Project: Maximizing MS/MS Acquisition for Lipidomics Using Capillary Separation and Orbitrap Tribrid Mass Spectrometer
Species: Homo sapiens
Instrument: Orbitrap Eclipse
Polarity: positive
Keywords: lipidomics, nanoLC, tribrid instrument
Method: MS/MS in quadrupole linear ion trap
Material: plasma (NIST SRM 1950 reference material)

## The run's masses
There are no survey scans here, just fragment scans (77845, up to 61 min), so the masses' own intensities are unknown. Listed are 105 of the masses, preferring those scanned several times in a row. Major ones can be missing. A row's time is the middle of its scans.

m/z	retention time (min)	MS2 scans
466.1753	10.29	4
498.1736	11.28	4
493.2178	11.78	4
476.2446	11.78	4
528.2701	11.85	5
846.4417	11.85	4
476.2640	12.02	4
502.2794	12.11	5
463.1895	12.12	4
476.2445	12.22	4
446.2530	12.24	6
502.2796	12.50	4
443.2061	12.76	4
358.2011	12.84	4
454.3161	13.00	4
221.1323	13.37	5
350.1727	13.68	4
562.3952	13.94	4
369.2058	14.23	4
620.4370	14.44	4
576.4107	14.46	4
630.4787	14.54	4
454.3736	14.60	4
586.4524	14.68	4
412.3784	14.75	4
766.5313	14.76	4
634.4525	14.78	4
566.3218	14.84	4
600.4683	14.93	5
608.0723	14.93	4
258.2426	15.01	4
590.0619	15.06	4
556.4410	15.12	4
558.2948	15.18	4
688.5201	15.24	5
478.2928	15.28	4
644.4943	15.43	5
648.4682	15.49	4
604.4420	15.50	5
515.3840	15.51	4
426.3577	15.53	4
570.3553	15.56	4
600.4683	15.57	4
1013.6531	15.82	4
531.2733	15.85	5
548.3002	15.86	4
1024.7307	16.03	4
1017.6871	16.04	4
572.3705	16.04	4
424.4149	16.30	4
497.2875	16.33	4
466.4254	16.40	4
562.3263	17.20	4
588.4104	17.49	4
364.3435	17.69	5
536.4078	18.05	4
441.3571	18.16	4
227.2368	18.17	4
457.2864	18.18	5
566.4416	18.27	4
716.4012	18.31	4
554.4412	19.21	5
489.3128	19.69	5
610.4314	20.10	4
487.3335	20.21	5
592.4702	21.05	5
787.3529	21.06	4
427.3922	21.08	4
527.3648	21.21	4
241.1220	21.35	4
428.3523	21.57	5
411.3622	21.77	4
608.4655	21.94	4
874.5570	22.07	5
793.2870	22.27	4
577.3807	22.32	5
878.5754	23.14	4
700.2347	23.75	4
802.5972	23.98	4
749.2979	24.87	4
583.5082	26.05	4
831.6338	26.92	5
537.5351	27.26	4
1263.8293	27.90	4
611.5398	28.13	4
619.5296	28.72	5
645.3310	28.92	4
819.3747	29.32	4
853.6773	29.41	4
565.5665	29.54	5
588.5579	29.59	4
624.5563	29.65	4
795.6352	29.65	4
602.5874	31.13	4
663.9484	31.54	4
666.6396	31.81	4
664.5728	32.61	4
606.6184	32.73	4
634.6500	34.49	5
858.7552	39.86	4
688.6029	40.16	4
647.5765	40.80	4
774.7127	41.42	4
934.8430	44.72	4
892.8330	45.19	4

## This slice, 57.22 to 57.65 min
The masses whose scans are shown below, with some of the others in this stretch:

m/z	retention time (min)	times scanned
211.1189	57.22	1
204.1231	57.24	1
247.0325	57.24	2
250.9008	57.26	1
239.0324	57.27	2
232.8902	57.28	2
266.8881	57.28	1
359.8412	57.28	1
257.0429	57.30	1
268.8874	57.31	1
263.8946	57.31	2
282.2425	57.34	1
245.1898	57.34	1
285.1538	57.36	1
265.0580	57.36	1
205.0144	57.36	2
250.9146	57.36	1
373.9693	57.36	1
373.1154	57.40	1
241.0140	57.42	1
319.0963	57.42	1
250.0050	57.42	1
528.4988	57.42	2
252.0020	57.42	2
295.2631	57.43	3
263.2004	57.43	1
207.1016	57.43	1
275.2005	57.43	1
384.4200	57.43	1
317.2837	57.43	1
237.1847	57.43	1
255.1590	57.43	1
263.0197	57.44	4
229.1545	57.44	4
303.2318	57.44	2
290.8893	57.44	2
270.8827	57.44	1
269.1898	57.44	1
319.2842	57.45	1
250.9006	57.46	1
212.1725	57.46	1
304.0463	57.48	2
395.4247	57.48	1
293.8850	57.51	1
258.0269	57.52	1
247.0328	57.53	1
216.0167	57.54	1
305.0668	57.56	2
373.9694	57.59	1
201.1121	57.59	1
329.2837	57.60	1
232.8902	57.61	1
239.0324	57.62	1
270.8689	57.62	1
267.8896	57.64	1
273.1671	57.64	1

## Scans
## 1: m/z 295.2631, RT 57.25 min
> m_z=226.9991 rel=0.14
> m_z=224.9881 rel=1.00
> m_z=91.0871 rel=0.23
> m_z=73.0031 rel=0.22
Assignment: Likely siloxane background ion. This scan alone may not settle the call.

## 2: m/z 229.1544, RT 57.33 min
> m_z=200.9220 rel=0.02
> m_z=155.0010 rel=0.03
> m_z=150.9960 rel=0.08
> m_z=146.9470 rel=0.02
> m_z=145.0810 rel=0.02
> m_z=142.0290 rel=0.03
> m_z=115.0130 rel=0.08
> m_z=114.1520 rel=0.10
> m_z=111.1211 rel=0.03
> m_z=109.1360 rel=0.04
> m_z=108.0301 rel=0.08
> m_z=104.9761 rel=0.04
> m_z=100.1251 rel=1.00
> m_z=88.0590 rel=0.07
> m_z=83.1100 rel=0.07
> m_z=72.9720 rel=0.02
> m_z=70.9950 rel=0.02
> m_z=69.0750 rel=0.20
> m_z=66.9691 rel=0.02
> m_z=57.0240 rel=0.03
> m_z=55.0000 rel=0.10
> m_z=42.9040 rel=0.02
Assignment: Ion formula probably C11H21N2O3+. This scan alone may not settle the call.
Annotated peaks:
- 115.0130 C3H3N2O3+ loss of C8H18

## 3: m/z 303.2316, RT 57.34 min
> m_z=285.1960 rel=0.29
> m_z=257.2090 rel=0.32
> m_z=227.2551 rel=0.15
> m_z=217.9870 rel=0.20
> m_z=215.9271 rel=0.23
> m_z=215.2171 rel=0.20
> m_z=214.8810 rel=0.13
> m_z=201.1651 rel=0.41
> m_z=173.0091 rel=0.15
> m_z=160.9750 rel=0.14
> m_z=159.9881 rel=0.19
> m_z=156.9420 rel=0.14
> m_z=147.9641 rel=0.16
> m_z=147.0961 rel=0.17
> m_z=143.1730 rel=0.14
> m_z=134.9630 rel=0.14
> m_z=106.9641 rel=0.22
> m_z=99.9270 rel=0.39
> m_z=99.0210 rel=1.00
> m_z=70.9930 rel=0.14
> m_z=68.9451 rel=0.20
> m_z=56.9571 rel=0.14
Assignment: Ion formula probably C20H31O2+. Some main peaks are unassigned, so the spectrum may be mixed.

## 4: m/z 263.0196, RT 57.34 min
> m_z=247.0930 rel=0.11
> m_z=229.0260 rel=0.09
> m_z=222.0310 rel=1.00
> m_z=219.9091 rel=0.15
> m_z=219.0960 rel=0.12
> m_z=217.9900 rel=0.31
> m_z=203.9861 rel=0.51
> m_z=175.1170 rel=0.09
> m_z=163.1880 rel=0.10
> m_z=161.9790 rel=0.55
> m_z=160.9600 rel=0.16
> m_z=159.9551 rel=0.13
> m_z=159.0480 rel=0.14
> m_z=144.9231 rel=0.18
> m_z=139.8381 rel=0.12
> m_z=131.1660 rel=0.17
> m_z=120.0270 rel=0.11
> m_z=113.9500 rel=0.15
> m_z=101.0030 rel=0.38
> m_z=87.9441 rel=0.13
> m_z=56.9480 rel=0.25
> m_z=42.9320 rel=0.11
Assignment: No confident match or formula.

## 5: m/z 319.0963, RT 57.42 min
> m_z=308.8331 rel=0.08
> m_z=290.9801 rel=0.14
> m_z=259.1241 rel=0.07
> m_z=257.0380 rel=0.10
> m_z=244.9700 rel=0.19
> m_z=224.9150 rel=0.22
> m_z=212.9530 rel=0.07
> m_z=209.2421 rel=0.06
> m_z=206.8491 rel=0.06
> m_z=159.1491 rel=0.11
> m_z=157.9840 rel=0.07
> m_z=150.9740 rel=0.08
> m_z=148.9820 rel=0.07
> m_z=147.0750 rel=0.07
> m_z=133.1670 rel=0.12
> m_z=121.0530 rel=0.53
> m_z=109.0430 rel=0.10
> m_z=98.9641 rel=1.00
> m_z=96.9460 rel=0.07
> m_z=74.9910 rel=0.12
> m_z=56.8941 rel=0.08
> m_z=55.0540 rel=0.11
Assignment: Not annotated.

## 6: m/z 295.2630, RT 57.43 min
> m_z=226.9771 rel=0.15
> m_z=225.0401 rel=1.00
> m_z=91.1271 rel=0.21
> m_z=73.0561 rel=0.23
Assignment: Likely siloxane background ion.

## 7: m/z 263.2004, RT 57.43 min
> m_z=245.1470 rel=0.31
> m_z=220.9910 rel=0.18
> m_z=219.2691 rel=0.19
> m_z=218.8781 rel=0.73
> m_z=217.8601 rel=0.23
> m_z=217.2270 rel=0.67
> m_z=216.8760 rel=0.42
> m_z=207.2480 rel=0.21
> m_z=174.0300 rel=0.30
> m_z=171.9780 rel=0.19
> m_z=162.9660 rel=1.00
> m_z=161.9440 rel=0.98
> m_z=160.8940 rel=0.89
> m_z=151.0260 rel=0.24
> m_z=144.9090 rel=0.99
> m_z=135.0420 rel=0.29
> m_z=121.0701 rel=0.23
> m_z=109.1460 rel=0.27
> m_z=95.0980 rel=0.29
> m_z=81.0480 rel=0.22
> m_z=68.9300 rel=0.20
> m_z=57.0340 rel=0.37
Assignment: Ion formula probably C17H27O2+. Some main peaks are unassigned, so the spectrum may be mixed.

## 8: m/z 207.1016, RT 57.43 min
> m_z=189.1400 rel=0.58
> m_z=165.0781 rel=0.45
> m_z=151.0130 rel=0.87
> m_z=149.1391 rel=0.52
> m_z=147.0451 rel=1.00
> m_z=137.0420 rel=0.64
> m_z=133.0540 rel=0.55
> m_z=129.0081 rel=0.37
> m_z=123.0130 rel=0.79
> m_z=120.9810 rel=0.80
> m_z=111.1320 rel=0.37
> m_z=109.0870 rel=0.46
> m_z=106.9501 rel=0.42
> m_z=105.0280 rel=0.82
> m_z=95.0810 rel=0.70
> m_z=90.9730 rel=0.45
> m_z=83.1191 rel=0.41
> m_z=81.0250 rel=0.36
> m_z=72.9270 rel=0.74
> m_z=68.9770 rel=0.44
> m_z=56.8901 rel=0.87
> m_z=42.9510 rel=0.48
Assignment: Ion formula probably C12H15O3+. Some main peaks are unassigned, so the spectrum may be mixed.

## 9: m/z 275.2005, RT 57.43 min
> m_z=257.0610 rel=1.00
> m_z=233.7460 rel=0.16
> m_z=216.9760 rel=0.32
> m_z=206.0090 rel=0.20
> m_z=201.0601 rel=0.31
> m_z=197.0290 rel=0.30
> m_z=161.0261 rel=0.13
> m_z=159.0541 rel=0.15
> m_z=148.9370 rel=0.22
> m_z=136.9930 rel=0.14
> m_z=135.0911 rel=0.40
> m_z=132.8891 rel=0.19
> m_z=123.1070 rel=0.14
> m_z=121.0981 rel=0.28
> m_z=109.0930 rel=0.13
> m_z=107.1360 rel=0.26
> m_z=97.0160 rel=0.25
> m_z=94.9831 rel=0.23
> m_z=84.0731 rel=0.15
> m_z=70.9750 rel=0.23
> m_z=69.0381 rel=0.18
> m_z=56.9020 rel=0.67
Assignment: No confident match or formula.

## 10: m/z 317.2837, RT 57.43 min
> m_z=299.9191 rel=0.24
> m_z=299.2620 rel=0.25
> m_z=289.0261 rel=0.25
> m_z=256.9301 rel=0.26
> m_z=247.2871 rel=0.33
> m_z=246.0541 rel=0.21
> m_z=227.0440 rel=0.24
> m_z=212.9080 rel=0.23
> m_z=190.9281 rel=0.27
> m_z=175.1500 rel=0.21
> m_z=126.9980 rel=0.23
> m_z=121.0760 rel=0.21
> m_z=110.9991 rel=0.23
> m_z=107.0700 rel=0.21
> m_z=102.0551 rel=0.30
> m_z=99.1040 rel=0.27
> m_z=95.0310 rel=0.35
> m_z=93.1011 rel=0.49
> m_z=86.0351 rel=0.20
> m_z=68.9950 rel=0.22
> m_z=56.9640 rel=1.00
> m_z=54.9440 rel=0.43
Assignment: Unassigned.

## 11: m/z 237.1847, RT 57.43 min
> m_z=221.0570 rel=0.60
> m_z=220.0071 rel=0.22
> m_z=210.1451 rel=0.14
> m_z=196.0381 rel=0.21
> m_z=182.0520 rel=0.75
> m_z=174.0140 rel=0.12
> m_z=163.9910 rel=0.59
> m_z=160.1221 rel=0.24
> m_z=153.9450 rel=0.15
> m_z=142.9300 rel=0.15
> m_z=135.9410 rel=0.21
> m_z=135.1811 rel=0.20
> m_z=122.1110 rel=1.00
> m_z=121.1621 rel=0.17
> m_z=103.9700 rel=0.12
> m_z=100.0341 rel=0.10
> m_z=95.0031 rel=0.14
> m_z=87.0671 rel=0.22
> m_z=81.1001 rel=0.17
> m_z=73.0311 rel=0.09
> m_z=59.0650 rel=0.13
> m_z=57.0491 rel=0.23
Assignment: Ion formula probably C15H25O2+. Some main peaks are unassigned, so the spectrum may be mixed.

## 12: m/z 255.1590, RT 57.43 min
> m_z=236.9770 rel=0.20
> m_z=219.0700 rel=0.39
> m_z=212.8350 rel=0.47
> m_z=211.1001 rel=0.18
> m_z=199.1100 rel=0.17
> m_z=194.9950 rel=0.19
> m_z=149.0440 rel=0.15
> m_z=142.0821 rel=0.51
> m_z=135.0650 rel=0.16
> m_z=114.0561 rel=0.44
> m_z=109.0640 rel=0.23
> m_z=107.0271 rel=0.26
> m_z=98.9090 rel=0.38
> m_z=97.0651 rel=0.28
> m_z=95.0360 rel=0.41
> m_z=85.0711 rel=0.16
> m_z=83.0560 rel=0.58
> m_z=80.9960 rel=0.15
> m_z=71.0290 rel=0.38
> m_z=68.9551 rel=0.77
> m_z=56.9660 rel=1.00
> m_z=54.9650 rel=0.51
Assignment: Unknown.

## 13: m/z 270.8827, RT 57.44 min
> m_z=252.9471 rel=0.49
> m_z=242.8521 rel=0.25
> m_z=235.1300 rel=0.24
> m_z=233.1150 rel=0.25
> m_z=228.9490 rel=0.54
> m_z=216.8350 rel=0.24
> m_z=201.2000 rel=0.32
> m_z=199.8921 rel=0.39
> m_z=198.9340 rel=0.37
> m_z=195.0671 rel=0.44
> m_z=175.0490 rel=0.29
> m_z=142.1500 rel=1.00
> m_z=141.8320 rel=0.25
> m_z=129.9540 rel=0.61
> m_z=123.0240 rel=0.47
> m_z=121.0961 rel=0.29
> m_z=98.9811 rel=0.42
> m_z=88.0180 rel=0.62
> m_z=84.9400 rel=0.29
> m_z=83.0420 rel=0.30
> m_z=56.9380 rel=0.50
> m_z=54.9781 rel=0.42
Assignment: No annotation.

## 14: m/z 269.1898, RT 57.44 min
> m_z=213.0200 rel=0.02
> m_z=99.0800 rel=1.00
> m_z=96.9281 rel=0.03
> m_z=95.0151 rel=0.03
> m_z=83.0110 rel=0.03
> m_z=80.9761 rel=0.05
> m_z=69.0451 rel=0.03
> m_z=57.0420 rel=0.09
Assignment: Ranked ion formulas (unconfirmed): C19H25O+, score 0.09.

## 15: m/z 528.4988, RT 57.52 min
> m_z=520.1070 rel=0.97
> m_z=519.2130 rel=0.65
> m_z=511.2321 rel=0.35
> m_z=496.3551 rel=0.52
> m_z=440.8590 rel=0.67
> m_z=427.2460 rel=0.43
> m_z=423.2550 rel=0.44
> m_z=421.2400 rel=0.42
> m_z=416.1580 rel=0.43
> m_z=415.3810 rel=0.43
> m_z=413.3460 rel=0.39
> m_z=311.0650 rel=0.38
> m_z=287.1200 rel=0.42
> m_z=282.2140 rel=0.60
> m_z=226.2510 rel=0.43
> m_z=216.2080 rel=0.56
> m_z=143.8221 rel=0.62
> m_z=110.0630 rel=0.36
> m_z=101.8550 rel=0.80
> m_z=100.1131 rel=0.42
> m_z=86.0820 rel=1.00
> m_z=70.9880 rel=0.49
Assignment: Ion formula probably C32H66NO4+. Some main peaks are unassigned, so the spectrum may be mixed.

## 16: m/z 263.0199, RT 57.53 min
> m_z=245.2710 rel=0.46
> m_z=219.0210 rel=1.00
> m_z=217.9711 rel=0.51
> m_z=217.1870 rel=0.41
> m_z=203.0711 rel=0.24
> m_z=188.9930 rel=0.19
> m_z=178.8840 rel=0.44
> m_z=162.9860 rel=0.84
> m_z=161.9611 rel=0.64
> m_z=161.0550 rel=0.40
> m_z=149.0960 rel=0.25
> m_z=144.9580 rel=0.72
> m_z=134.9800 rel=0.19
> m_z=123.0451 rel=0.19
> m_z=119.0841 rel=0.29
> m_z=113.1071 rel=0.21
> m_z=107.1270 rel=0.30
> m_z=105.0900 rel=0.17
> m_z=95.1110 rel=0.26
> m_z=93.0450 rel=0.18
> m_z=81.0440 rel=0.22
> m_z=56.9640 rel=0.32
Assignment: Not annotated.

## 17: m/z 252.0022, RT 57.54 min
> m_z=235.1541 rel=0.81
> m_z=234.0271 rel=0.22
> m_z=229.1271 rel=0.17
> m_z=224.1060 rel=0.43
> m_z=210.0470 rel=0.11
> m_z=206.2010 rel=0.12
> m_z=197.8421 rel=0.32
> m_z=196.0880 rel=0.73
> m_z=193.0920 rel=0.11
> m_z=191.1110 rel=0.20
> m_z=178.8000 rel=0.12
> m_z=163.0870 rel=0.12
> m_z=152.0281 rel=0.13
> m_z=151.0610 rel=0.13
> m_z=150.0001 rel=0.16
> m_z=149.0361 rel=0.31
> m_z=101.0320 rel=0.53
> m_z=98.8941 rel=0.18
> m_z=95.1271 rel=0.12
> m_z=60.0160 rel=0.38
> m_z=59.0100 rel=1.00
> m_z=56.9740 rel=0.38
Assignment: Not annotated.

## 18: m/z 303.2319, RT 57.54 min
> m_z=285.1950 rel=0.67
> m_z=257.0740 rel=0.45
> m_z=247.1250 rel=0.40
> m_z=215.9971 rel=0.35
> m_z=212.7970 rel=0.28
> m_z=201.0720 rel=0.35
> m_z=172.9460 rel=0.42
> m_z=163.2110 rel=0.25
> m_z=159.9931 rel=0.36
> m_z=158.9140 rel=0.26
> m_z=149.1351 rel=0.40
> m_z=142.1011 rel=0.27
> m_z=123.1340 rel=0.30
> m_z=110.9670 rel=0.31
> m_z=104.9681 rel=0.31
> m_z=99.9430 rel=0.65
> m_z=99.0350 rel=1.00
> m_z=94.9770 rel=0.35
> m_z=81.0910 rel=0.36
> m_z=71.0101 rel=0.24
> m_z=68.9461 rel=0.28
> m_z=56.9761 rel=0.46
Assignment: Ion formula probably C20H31O2+. Some main peaks are unassigned, so the spectrum may be mixed.

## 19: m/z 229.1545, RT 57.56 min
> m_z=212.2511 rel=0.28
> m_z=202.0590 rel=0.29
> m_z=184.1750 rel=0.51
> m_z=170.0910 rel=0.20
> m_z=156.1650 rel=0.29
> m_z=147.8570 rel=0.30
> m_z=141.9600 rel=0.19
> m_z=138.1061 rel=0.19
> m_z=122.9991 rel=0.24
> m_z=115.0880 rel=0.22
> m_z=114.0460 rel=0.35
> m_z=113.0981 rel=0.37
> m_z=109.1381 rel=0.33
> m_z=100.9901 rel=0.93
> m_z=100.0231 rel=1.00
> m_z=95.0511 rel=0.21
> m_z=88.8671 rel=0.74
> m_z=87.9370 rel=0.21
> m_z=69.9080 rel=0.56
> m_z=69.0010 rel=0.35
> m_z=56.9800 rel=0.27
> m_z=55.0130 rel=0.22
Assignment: Ion formula probably C11H21N2O3+. This scan alone may not settle the call. Some main peaks are unassigned, so the spectrum may be mixed.

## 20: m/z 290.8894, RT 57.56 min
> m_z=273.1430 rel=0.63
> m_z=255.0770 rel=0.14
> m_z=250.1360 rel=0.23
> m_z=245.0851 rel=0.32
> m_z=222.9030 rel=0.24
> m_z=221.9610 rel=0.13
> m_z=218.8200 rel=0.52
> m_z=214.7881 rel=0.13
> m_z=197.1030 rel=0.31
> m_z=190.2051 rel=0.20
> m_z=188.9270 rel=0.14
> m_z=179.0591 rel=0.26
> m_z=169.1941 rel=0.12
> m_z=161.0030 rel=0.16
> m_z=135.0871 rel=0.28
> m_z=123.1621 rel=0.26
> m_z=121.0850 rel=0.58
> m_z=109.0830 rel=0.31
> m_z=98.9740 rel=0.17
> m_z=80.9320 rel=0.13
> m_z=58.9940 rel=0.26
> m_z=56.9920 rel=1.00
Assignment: Unknown.

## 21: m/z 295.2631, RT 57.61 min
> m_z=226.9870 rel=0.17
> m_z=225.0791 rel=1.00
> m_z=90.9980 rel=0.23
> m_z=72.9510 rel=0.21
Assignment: Likely siloxane background ion. This scan alone may not settle the call.

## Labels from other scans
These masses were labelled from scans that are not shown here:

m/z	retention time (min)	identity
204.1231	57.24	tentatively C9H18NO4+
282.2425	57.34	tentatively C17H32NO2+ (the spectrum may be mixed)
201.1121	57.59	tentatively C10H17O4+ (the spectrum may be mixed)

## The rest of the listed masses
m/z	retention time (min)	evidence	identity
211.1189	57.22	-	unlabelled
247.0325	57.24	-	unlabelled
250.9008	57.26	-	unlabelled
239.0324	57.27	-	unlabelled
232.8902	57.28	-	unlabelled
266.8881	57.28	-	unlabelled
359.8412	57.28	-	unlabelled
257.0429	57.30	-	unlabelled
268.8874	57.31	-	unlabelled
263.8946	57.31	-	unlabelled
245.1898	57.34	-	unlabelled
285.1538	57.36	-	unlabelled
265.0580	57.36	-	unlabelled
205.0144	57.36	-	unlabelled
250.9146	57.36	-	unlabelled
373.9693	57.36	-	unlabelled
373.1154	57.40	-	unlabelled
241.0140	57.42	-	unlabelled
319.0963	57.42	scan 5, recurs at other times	unlabelled (perhaps background, or a peak's tail)
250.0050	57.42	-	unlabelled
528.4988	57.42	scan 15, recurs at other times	tentatively C32H66NO4+ (the spectrum may be mixed) (perhaps background, or a peak's tail)
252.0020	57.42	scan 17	unlabelled
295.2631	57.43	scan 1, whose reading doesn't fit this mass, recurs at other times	unlabelled (perhaps background, or a peak's tail)
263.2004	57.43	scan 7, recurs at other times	tentatively C17H27O2+ (the spectrum may be mixed) (perhaps background, or a peak's tail)
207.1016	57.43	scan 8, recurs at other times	tentatively C12H15O3+ (the spectrum may be mixed) (perhaps background, or a peak's tail)
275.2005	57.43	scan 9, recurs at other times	unlabelled (perhaps background, or a peak's tail)
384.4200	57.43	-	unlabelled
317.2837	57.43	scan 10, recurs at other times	unlabelled (perhaps background, or a peak's tail)
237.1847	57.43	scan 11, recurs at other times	tentatively C15H25O2+ (the spectrum may be mixed) (perhaps background, or a peak's tail)
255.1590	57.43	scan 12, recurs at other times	unlabelled (perhaps background, or a peak's tail)
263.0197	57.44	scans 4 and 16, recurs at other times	unlabelled (perhaps background, or a peak's tail)
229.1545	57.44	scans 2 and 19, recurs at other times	tentatively C11H21N2O3+ (perhaps background, or a peak's tail)
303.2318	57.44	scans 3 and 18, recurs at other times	tentatively C20H31O2+ (the spectrum may be mixed) (perhaps background, or a peak's tail)
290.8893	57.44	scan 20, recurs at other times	unlabelled (perhaps background, or a peak's tail)
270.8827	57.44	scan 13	unlabelled
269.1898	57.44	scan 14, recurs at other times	unlabelled (perhaps background, or a peak's tail)
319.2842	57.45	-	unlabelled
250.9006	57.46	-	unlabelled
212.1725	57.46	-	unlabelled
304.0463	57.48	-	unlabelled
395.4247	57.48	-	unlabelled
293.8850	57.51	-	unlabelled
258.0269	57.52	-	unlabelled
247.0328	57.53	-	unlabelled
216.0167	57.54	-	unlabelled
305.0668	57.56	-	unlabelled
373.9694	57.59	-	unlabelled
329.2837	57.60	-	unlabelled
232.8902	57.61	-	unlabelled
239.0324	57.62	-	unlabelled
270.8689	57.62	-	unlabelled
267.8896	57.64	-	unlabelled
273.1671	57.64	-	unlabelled